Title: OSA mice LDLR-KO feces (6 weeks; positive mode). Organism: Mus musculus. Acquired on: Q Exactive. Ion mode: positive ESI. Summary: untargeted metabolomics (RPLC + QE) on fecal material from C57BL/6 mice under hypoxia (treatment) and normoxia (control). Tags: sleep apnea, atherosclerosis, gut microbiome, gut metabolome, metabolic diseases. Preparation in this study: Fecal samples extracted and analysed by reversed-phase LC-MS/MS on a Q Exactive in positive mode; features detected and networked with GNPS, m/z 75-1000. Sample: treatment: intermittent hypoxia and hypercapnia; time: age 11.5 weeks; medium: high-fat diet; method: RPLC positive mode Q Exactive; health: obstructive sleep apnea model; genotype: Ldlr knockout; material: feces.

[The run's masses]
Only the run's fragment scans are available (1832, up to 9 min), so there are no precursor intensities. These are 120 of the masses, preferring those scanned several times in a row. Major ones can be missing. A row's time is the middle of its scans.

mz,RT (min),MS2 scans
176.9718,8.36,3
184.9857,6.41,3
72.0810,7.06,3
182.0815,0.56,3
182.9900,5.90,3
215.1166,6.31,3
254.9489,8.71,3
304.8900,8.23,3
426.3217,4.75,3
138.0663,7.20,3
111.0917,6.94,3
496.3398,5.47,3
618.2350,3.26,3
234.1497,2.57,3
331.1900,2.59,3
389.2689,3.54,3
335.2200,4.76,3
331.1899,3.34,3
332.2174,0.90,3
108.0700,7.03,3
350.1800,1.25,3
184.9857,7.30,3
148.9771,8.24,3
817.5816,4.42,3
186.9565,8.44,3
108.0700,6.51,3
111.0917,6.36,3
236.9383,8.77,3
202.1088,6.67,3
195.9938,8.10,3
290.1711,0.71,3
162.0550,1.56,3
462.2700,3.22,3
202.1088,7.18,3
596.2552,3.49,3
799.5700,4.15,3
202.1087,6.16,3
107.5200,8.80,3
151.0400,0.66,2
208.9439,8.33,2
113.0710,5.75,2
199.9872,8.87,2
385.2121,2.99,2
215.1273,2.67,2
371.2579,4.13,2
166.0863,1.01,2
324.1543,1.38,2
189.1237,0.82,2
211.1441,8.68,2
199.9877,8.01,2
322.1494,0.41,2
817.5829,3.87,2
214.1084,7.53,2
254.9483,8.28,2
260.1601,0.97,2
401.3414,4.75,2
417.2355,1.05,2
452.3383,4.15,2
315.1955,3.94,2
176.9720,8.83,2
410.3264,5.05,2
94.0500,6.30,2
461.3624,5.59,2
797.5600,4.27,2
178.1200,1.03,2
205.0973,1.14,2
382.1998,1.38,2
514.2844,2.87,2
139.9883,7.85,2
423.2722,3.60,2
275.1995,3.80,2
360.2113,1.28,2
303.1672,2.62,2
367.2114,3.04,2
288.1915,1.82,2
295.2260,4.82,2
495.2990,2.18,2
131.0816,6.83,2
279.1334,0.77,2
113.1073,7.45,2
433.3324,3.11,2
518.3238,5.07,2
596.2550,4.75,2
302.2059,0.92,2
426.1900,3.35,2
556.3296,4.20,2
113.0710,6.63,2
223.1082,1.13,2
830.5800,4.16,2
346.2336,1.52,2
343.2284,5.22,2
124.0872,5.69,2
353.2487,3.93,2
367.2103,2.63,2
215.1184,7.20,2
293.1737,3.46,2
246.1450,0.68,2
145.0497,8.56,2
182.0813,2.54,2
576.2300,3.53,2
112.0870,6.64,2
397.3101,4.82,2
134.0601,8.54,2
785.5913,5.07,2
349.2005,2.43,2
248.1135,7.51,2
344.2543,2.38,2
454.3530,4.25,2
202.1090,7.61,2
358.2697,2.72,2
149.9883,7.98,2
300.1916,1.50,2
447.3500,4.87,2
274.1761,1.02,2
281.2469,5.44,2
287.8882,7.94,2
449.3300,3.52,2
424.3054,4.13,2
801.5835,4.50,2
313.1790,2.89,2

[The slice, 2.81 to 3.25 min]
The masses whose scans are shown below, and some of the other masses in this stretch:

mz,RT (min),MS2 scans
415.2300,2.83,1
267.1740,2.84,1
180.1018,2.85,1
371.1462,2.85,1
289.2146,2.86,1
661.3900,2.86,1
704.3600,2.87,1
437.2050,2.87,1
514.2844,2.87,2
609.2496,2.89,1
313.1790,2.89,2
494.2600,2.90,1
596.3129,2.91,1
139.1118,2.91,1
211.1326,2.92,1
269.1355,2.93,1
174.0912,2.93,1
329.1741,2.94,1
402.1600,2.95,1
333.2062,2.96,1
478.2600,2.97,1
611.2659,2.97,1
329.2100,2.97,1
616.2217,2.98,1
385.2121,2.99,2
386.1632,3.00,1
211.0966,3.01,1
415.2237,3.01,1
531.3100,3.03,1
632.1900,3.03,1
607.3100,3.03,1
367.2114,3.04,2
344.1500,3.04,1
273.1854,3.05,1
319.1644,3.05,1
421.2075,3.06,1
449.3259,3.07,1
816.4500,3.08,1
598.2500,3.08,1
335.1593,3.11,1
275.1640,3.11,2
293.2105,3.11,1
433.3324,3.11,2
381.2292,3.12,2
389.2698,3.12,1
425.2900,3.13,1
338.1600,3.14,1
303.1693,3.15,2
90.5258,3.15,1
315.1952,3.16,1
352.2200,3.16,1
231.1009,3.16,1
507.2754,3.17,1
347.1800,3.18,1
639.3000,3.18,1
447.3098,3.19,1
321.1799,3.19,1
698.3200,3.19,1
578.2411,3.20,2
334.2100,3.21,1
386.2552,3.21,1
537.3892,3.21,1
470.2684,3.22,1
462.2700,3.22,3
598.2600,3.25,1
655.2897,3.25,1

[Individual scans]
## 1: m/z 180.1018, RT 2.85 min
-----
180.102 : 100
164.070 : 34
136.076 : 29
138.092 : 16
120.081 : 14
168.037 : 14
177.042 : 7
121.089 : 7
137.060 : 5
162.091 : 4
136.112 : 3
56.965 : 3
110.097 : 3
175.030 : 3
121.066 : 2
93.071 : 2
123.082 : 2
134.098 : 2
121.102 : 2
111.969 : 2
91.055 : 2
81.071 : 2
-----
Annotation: Ion formula C10H14NO2+; adduct and structure open. May be an in-source fragment.
Assigned peaks: 81.071: C6H9+ loss of C4H5NO2; 91.055: C7H7+ loss of C3H7NO2; 93.071: C7H9+ loss of C3H5NO2; 110.097: C7H12N+ loss of C3H2O2; 120.081: C8H10N+ loss of C2H4O2; 121.066: C8H9O+ loss of C2H5NO; 121.102: C9H13+ loss of CHNO2; 136.076: C8H10NO+ loss of C2H4O; 136.112: C9H14N+ loss of CO2; 137.060: C8H9O2+ loss of C2H5N; 138.092: C8H12NO+ loss of C2H2O; 162.091: C10H12NO+ loss of H2O; 164.070: C9H10NO2+ loss of CH4; 180.102: C10H14NO2+ (precursor)

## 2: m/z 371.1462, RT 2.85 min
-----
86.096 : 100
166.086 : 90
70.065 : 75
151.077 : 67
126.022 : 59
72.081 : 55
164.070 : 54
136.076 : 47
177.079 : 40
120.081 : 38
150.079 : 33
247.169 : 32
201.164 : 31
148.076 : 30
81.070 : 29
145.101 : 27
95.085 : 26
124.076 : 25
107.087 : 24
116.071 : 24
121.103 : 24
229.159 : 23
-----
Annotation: Fragments with one fitting formula: 145.101 C11H13+, 120.081 C8H10N+, 116.071 C5H10NO2+, 107.087 C8H11+, 95.085 C7H11+, 86.096 C5H12N+, 81.070 C6H9+, 72.081 C4H10N+, 70.065 C4H8N+. Commonly read as 120.081 (phenylalanine immonium), 86.096 (leucine or isoleucine immonium), 70.065 (proline immonium), though other structures fit.

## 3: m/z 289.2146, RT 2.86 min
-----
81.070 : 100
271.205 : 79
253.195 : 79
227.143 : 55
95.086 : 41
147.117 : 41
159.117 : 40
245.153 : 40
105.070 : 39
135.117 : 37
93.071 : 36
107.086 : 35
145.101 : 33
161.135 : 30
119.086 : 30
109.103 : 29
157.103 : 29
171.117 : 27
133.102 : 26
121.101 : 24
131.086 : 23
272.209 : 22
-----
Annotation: Tentative: Dehydroepiandrosterone (C19H28O2, [M+H]+), CC12CCC3C(CC=C4CC(O)CCC43C)C1CCC2=O, or a close isomer. The spectrum does not separate it from androstanedione (CC12CCC3C(CCC4CC(=O)CCC43C)C1CCC2=O).
Assigned peaks: 81.070: C6H9+; 93.071: C7H9+; 95.086: C7H11+; 105.070: C8H9+; 107.086: C8H11+; 109.103: C8H13+; 119.086: C9H11+; 121.101: C9H13+; 131.086: C10H11+; 133.102: C10H13+; 135.117: C10H15+; 145.101: C11H13+; 147.117: C11H15+; 159.117: C12H15+; 171.117: C13H15+; 253.195: C19H25+ loss of 2 H2O; 271.205: C19H27O+ loss of H2O

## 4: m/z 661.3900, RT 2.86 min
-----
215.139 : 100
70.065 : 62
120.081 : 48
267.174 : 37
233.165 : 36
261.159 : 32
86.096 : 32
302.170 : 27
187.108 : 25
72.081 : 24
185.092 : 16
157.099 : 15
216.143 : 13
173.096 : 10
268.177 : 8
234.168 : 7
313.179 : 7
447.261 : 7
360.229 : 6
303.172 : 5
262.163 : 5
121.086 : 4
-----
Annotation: Ion C33H53N6O8+, likely [M+H]+ of C33H52N6O8; structure open.
Possible structures for C33H52N6O8 [M+H]+ (probability): CC(C)CC(NC(=O)C(N)Cc1ccccc1)C(=O)NC(C(=O)NC(CO)C(=O)N1CCCC1C(=O)NC(C(=O)O)C(C)C)C(C)C (in silico) 0.14; not listed 0.86
Assigned peaks: 70.065: C4H8N+; 72.081: C4H10N+; 86.096: C5H12N+; 120.081: C8H10N+; 173.096: C12H13O+; 185.092: C8H13N2O3+; 187.108: C8H15N2O3+; 215.139: C10H19N2O3+; 233.165: C14H21N2O+; 261.159: C15H21N2O2+; 267.174: C19H23O+; 302.170: C13H24N3O5+; 360.229: C20H30N3O3+; 447.261: C23H35N4O5+

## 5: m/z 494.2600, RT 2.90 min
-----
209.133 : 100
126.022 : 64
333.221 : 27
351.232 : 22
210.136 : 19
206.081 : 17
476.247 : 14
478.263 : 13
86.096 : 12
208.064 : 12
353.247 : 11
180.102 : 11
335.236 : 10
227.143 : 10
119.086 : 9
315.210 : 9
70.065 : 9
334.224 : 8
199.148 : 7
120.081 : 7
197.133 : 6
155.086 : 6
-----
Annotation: Ion formula C26H40NO6S+; adduct and structure open. Class: Steroids and steroid derivatives.
Possible structures (probability): CC(CCC(=O)NCCS(=O)(=O)O)C1CCC2C3C(O)CC4=CC(=O)CCC4(C)C3CC(O)C12C as [M+H-H2O]+ (in silico) 0.12; CC(CCC(=O)NCCS(=O)(=O)O)C1CCC2C3C=CC4=CC(=O)CCC4(C)C3CC(O)C12C as [M+H]+ (in silico) 0.09; not listed 0.79
Assigned peaks: 70.065: C4H8N+; 86.096: C5H12N+; 119.086: C9H11+; 120.081: C8H10N+; 126.022: C2H8NO3S+; 155.086: C12H11+; 180.102: C10H14NO2+; 197.133: C15H17+; 199.148: C15H19+; 206.081: C11H12NO3+; 208.064: C7H14NO4S+; 209.133: C16H17+; 227.143: C16H19O+; 315.210: C24H27+; 333.221: C24H29O+; 335.236: C24H31O+; 351.232: C24H31O2+; 353.247: C24H33O2+; 476.247: C26H38NO5S+ loss of H2O

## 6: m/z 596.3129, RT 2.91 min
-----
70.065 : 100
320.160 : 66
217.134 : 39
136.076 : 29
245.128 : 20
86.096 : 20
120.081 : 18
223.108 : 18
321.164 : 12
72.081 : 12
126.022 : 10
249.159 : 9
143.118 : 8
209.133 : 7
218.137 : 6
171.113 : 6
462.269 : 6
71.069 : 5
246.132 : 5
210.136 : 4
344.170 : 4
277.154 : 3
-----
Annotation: Ion C31H42N5O7+, likely [M+H]+ of C31H41N5O7; structure open. Class: Polypeptides.
Possible structures for C31H41N5O7 [M+H]+ (probability): CCC(C)C(NC(=O)C(N)Cc1ccc(O)cc1)C(=O)N1CCCC1C(=O)NC(Cc1ccccc1)C(=O)NCC(=O)O (in silico) 0.16; CC(C)CC(NC(=O)C(N)Cc1ccc(O)cc1)C(=O)N1CCCC1C(=O)NC(Cc1ccccc1)C(=O)NCC(=O)O (in silico) 0.03; not listed 0.81
Assigned peaks: 70.065: C4H8N+; 72.081: C4H10N+; 86.096: C5H12N+; 120.081: C8H10N+; 136.076: C8H10NO+; 143.118: C7H15N2O+; 171.113: C8H15N2O2+; 209.133: C16H17+; 210.136: C9H16N5O+; 217.134: C13H17N2O+; 223.108: C11H15N2O3+; 245.128: C14H17N2O2+; 249.159: C14H21N2O2+; 320.160: C16H22N3O4+

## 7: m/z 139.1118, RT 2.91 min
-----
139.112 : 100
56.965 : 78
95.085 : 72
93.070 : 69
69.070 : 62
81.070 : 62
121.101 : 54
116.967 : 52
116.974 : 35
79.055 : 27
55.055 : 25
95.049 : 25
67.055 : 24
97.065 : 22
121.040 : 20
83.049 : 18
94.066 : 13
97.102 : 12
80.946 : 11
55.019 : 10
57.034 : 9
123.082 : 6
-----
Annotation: Ion C9H15O+, likely [M+H]+ of C9H14O; structure open.
Possible structures for C9H14O [M+H]+ (probability): Trans,cis-2,6-Nonadienal, CCC=CCCC=CC=O 0.06; 2-prop-2-enylcyclohexan-1-one, C=CCC1CCCCC1=O 0.04; not listed 0.90
Assigned peaks: 55.019: C3H3O+ loss of C6H12; 55.055: C4H7+ loss of C5H8O; 57.034: C3H5O+ loss of C6H10; 67.055: C5H7+ loss of C4H8O; 69.070: C5H9+ loss of C4H6O; 79.055: C6H7+ loss of C3H8O; 81.070: C6H9+ loss of C3H6O; 83.049: C5H7O+ loss of C4H8; 93.070: C7H9+ loss of C2H6O; 95.049: C6H7O+ loss of C3H8; 95.085: C7H11+ loss of C2H4O; 97.065: C6H9O+ loss of C3H6; 97.102: C7H13+ loss of C2H2O; 121.101: C9H13+ loss of H2O; 123.082: C8H11O+ loss of CH4; 139.112: C9H15O+ (precursor)

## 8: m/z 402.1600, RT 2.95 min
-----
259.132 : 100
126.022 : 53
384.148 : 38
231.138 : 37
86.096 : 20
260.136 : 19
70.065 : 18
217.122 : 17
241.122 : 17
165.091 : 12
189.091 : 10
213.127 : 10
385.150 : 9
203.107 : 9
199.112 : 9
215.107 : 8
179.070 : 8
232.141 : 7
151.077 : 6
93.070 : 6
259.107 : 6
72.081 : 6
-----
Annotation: Ion C18H28NO7S+, likely [M+H]+ of C18H27NO7S; structure open.
Possible structures for C18H27NO7S [M+H]+ (probability): CC1=C(C)C(=O)C(CCC(C)(O)CCC(=O)NCCS(=O)(=O)O)=C(C)C1=O (in silico) 0.11; not listed 0.89
Assigned peaks: 70.065: C4H8N+; 72.081: C4H10N+; 86.096: C5H12N+; 93.070: C7H9+; 126.022: C2H8NO3S+; 165.091: C10H13O2+; 179.070: C10H11O3+; 189.091: C12H13O2+; 199.112: C14H15O+; 203.107: C13H15O2+; 213.127: C15H17O+; 215.107: C14H15O2+; 217.122: C14H17O2+; 231.138: C15H19O2+; 241.122: C16H17O2+; 259.132: C16H19O3+; 384.148: C18H26NO6S+ loss of H2O

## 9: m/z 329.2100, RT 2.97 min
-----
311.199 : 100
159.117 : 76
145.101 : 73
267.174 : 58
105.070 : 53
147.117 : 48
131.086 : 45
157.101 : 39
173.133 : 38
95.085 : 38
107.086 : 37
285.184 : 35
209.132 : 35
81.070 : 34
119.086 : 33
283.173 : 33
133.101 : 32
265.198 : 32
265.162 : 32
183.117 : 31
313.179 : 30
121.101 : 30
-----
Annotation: Ion formula C21H29O3+; adduct and structure open.
Assigned peaks: 81.070: C6H9+; 95.085: C7H11+; 105.070: C8H9+; 107.086: C8H11+; 119.086: C9H11+; 121.101: C9H13+; 131.086: C10H11+; 133.101: C10H13+; 145.101: C11H13+; 147.117: C11H15+; 157.101: C12H13+; 159.117: C12H15+; 173.133: C13H17+; 183.117: C14H15+; 209.132: C16H17+; 267.174: C19H23O+ loss of C2H6O2; 285.184: C19H25O2+ loss of C2H4O; 311.199: C21H27O2+ loss of H2O; 313.179: C20H25O3+ loss of CH4

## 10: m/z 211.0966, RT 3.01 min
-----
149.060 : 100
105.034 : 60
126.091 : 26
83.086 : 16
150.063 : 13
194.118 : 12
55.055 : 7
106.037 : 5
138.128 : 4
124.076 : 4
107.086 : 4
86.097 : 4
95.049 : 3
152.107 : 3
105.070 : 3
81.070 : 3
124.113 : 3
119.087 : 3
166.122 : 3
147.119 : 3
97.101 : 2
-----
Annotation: Ion C11H15O4+, likely [M+H]+ of C11H14O4; structure open. Class: Benzene and substituted derivatives.
Possible structures for C11H14O4 [M+H]+ (probability): 2-(2-Hydroxyethoxy)ethyl benzoate, O=C(OCCOCCO)c1ccccc1 0.39; 2-(methoxymethoxy)ethyl benzoate, COCOCCOC(=O)c1ccccc1 0.14; not listed 0.47
Assigned peaks: 55.055: C4H7+; 83.086: C6H11+; 105.034: C7H5O+; 149.060: C9H9O2+ loss of C2H6O2

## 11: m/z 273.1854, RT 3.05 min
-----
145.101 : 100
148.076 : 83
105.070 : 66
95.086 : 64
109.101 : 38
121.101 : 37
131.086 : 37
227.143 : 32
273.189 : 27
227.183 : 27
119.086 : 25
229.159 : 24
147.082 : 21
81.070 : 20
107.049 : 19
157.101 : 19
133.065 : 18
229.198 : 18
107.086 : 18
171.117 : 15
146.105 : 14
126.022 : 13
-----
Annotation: Ion formula C18H25O2+; adduct and structure open.
Assigned peaks: 81.070: C6H9+; 95.086: C7H11+; 105.070: C8H9+; 107.049: C7H7O+; 107.086: C8H11+; 109.101: C8H13+; 119.086: C9H11+; 121.101: C9H13+; 131.086: C10H11+; 133.065: C9H9O+; 145.101: C11H13+; 157.101: C12H13+; 171.117: C13H15+; 227.143: C16H19O+ loss of C2H6O; 229.159: C16H21O+ loss of C2H4O

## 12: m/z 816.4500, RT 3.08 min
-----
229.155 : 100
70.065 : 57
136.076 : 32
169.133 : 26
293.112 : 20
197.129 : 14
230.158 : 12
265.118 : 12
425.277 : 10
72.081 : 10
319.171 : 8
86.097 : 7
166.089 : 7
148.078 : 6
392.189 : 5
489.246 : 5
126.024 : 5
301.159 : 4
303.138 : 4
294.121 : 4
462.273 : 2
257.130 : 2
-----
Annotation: Ion C40H62N7O11+, likely [M+H]+ of C40H61N7O11; structure open.
Assigned peaks: 70.065: C4H8N+; 72.081: C4H10N+; 86.097: C5H12N+; 136.076: C8H10NO+; 169.133: C9H17N2O+; 197.129: C10H17N2O2+; 229.155: C11H21N2O3+

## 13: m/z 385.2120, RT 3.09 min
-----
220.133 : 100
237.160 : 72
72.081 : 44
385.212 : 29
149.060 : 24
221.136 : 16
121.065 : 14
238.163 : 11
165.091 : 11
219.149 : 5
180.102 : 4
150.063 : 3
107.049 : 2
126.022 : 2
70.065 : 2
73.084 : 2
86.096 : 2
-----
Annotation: Ion formula C22H29N2O4+; adduct and structure open.
Assigned peaks: 72.081: C4H10N+; 121.065: C8H9O+; 149.060: C9H9O2+; 165.091: C10H13O2+; 219.149: C13H19N2O+; 220.133: C13H18NO2+; 237.160: C13H21N2O2+; 385.212: C22H29N2O4+ (precursor)

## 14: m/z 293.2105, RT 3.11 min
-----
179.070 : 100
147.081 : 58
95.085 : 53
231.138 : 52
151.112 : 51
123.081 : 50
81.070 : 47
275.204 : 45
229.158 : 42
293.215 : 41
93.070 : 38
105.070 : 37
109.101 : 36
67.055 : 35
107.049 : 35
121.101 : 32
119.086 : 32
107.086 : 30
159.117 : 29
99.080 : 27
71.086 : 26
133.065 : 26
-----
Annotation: Fragments with one fitting formula: 159.117 C12H15+, 121.101 C9H13+, 119.086 C9H11+, 109.101 C8H13+, 107.086 C8H11+, 105.070 C8H9+, 95.085 C7H11+, 93.070 C7H9+, 81.070 C6H9+, 71.086 C5H11+, 67.055 C5H7+.

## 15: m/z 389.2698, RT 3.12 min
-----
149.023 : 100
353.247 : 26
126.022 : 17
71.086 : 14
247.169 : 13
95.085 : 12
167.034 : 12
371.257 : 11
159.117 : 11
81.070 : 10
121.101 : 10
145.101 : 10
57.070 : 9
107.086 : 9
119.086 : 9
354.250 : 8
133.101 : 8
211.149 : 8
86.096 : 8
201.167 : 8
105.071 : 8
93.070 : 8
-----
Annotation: Ion C24H37O4+, likely [M+H]+ of C24H36O4; structure open.
Assigned peaks: 57.070: C4H9+; 71.086: C5H11+; 81.070: C6H9+; 93.070: C7H9+; 95.085: C7H11+; 105.071: C8H9+; 107.086: C8H11+; 119.086: C9H11+; 121.101: C9H13+; 133.101: C10H13+; 145.101: C11H13+; 149.023: C8H5O3+; 159.117: C12H15+; 167.034: C8H7O4+; 211.149: C16H19+; 247.169: C16H23O2+; 353.247: C24H33O2+ loss of 2 H2O; 371.257: C24H35O3+ loss of H2O

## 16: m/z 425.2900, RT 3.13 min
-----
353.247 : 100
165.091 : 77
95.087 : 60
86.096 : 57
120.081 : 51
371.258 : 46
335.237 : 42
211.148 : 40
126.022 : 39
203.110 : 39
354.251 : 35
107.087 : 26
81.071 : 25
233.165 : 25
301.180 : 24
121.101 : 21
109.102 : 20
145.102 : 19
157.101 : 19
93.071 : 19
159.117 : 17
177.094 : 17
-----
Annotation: Losses from the precursor: 3 H2O to 371.258. Fragments with one fitting formula: 159.117 C12H15+, 157.101 C12H13+, 145.102 C11H13+, 121.101 C9H13+, 120.081 C8H10N+, 109.102 C8H13+, 107.087 C8H11+, 95.087 C7H11+, 93.071 C7H9+, 86.096 C5H12N+, 81.071 C6H9+. Commonly read as 120.081 (phenylalanine immonium), 86.096 (leucine or isoleucine immonium), though other structures fit.

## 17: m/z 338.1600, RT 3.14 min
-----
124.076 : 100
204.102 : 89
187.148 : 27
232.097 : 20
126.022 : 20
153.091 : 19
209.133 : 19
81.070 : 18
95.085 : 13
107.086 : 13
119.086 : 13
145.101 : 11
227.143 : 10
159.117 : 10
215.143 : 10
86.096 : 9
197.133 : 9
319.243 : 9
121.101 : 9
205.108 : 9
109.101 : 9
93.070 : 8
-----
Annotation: Tentative composition C14H28NO6S+. This scan alone may not settle the call.
Possible structures for C14H27NO6S [M+H]+ (probability): O=C(O)CCCCCCCCCCC(=O)NCCS(=O)(=O)O (in silico) 0.11; not listed 0.89
Assigned peaks: 81.070: C6H9+; 86.096: C5H12N+; 93.070: C7H9+; 95.085: C7H11+; 107.086: C8H11+; 109.101: C8H13+; 119.086: C9H11+; 121.101: C9H13+; 124.076: C7H10NO+; 126.022: C2H8NO3S+; 145.101: C11H13+; 153.091: C9H13O2+; 159.117: C12H15+; 204.102: C12H14NO2+

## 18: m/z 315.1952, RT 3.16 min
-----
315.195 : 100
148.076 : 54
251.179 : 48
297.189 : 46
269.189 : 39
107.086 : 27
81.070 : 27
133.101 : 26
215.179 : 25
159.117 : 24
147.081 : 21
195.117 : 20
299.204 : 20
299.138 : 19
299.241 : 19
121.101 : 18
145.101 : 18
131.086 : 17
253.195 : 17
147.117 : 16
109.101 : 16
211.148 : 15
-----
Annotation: Losses from the precursor: CH2O2 to 269.189, CH2O2 + H2O to 251.179. Fragments with one fitting formula: 159.117 C12H15+, 147.117 C11H15+, 145.101 C11H13+, 133.101 C10H13+, 131.086 C10H11+, 121.101 C9H13+, 109.101 C8H13+, 107.086 C8H11+, 81.070 C6H9+.

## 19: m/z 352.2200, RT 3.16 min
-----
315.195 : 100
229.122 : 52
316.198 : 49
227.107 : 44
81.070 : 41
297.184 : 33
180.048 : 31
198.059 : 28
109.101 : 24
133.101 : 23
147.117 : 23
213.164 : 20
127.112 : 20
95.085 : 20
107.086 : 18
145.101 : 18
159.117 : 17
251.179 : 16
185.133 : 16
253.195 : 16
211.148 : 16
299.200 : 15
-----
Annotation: Likely calcium adduct ion: CaC15H38NO3S+.

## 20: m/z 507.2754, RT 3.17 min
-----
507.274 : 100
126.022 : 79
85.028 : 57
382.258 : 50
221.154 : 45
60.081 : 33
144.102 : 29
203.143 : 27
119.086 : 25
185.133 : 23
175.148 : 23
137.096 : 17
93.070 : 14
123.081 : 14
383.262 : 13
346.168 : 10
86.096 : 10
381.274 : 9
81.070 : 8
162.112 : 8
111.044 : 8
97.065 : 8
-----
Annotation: Ion C23H43N2O8S+, likely [M+H]+ of C23H42N2O8S; structure open.
Possible structures for C23H42N2O8S [M+H]+ (probability): C[N+](C)(C)CC(CC(=O)[O-])OC(=O)CCCCCCCC=CCCCC(=O)NCCS(=O)(=O)O (in silico) 0.11; not listed 0.89
Assigned peaks: 60.081: C3H10N+; 81.070: C6H9+; 85.028: C4H5O2+; 86.096: C5H12N+; 93.070: C7H9+; 97.065: C6H9O+; 111.044: C6H7O2+; 119.086: C9H11+; 123.081: C8H11O+; 126.022: C2H8NO3S+; 137.096: C9H13O+; 144.102: C7H14NO2+; 162.112: C7H16NO3+; 175.148: C13H19+; 185.133: C14H17+; 203.143: C14H19O+; 221.154: C14H21O2+; 346.168: C16H28NO5S+; 381.274: C21H37N2O4+; 382.258: C21H36NO5+; 507.274: C23H43N2O8S+ (precursor)

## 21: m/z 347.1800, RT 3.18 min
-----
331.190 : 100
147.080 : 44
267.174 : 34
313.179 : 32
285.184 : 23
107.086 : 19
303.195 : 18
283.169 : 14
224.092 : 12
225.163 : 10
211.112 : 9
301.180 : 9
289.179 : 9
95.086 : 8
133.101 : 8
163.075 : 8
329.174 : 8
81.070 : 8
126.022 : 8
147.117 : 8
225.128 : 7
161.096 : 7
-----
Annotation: Likely calcium adduct ion: CaC15H33NO3S+.

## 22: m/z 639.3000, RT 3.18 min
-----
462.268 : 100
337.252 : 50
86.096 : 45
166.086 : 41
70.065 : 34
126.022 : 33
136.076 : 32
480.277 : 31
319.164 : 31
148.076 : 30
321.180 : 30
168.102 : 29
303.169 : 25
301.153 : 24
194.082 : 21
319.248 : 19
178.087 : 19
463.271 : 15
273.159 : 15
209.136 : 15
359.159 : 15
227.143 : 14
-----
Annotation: Tentative composition C28H51N2O10S2+.
Possible structures for C28H50N2O10S2 [M+H]+ (probability): CC(CCC(=O)NCCS(=O)(=O)O)C1CCC2C3C(O)CC4CC(OS(=O)(=O)OCCN)CCC4(C)C3CC(O)C12C (in silico) 0.10; not listed 0.90
Assigned peaks: 70.065: C4H8N+; 86.096: C5H12N+; 126.022: C2H8NO3S+; 136.076: C8H10NO+; 148.076: C9H10NO+; 166.086: C9H12NO2+; 168.102: C9H14NO2+; 178.087: C10H12NO2+; 194.082: C10H12NO3+; 209.136: C13H21S+; 227.143: C16H19O+; 273.159: C16H21N2O2+; 303.169: C17H23N2O3+; 319.164: C17H23N2O4+; 321.180: C17H25N2O4+

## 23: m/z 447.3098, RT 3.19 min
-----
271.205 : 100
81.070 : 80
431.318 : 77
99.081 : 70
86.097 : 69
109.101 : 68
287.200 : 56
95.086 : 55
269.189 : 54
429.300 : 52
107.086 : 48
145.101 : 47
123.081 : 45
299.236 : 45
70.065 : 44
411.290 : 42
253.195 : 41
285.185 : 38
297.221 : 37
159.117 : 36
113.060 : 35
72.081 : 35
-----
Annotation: Losses from the precursor: H2O to 429.300, 2 H2O to 411.290. Fragments with one fitting formula: 159.117 C12H15+, 145.101 C11H13+, 109.101 C8H13+, 107.086 C8H11+, 95.086 C7H11+, 86.097 C5H12N+, 81.070 C6H9+, 72.081 C4H10N+, 70.065 C4H8N+. Commonly read as 86.097 (leucine or isoleucine immonium), 70.065 (proline immonium), though other structures fit.

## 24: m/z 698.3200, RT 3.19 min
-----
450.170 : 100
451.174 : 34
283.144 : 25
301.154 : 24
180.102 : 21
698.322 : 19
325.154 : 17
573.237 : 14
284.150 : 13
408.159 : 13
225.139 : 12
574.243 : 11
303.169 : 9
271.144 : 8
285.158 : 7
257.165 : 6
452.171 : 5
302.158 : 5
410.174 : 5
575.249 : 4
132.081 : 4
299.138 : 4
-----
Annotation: Ion C35H48N5O8S+, likely [M+H]+ of C35H47N5O8S; structure open.
Assigned peaks: 132.081: C9H10N+; 180.102: C10H14NO2+; 257.165: C16H21N2O+; 303.169: C17H23N2O3+; 408.159: C19H26N3O5S+; 573.237: C28H37N4O7S+; 698.322: C35H48N5O8S+ (precursor)

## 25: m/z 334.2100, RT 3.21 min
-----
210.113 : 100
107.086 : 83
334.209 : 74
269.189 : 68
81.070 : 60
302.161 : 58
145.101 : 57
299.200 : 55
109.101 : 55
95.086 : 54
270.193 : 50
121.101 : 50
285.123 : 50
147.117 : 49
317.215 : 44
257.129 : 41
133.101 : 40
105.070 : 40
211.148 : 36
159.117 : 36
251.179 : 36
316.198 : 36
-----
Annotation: Ion formula C20H29O4+; adduct and structure open. The selected precursor is its M+1 isotope peak.

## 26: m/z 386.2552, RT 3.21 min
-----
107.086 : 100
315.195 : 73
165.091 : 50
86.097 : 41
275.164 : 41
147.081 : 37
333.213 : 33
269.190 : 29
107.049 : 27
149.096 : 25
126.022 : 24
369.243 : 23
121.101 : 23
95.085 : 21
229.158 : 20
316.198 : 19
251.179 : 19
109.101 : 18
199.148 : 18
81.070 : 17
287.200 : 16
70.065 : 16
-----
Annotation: Tentative composition C20H36NO6+.
Assigned peaks: 81.070: C6H9+; 95.085: C7H11+; 107.049: C7H7O+; 107.086: C8H11+; 109.101: C8H13+; 121.101: C9H13+; 147.081: C10H11O+; 149.096: C10H13O+; 165.091: C10H13O2+; 199.148: C15H19+; 251.179: C19H23+; 269.190: C19H25O+; 275.164: C17H23O3+; 287.200: C19H27O2+; 315.195: C20H27O3+

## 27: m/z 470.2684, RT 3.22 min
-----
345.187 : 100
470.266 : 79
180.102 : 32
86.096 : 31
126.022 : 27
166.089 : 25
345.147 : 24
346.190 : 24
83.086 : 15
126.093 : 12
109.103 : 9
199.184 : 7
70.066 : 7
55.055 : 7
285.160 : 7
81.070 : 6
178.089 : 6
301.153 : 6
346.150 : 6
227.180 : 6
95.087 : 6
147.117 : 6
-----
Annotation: Fragments with one fitting formula: 147.117 C11H15+, 109.103 C8H13+, 95.087 C7H11+, 86.096 C5H12N+, 83.086 C6H11+, 81.070 C6H9+, 70.066 C4H8N+, 55.055 C4H7+. Commonly read as 86.096 (leucine or isoleucine immonium), though other structures fit.

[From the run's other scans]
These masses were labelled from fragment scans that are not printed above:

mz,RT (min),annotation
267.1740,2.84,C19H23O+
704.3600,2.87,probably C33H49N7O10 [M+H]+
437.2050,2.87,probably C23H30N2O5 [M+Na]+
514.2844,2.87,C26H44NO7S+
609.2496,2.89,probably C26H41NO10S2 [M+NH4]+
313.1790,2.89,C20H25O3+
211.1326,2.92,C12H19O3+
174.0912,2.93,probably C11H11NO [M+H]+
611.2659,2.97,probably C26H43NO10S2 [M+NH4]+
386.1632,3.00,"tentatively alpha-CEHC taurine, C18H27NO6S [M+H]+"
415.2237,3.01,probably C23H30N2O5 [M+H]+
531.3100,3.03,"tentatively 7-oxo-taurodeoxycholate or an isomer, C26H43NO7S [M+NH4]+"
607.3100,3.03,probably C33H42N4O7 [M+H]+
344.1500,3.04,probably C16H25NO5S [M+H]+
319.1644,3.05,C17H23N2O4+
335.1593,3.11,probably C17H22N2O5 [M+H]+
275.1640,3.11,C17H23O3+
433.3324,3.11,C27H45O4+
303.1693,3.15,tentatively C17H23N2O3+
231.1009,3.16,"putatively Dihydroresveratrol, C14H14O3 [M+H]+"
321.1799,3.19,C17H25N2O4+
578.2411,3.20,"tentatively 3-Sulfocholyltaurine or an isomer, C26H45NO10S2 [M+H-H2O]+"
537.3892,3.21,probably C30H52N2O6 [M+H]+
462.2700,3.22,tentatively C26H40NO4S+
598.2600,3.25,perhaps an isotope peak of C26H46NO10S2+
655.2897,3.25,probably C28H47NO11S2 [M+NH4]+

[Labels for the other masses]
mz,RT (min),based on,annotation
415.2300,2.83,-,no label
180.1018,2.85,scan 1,C10H14NO2+
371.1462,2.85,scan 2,no label
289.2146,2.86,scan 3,"tentatively Dehydroepiandrosterone or an isomer, C19H28O2 [M+H]+"
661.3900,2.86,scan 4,probably C33H52N6O8 [M+H]+
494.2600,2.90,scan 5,C26H40NO6S+
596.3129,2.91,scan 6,probably C31H41N5O7 [M+H]+
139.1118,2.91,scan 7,probably C9H14O [M+H]+
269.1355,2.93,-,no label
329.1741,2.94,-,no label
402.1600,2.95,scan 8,probably C18H27NO7S [M+H]+
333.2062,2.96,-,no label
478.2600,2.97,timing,probably [M+H-2H2O]+ of the molecule that gives 531.3100 (tentatively 7-oxo-taurodeoxycholate or an isomer)
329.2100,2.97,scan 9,C21H29O3+
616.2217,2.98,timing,probably [M+Na]+ of the molecule that gives 611.2659 (C26H43NO10S2)
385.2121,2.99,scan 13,C22H29N2O4+
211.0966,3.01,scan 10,probably C11H14O4 [M+H]+
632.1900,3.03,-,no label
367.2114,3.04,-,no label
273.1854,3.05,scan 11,C18H25O2+
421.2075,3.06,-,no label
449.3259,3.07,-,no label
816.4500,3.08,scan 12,probably C40H61N7O11 [M+H]+
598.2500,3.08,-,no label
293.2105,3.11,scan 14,no label
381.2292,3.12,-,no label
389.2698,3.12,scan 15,probably C24H36O4 [M+H]+
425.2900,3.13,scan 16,no label
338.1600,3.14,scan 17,tentatively C14H28NO6S+
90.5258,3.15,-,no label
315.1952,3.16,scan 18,no label
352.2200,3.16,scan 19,probably a calcium adduct ion
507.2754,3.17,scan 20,probably C23H42N2O8S [M+H]+
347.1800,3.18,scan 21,probably a calcium adduct ion
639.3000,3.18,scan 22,tentatively C28H51N2O10S2+
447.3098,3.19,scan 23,no label
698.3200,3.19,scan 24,probably C35H47N5O8S [M+H]+
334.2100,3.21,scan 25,perhaps an isotope peak of C20H29O4+
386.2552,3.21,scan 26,tentatively C20H36NO6+
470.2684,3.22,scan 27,no label

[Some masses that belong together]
- At 2.97 min, 2 masses probably come from one molecule, C26H43NO10S2: 611.2659 [M+NH4]+ and 616.2217 [M+Na]+.
- At 3.03 min, 2 masses probably come from one molecule, tentatively 7-oxo-taurodeoxycholate or an isomer (C26H43NO7S): 531.3100 [M+NH4]+ and 478.2600 [M+H-2H2O]+.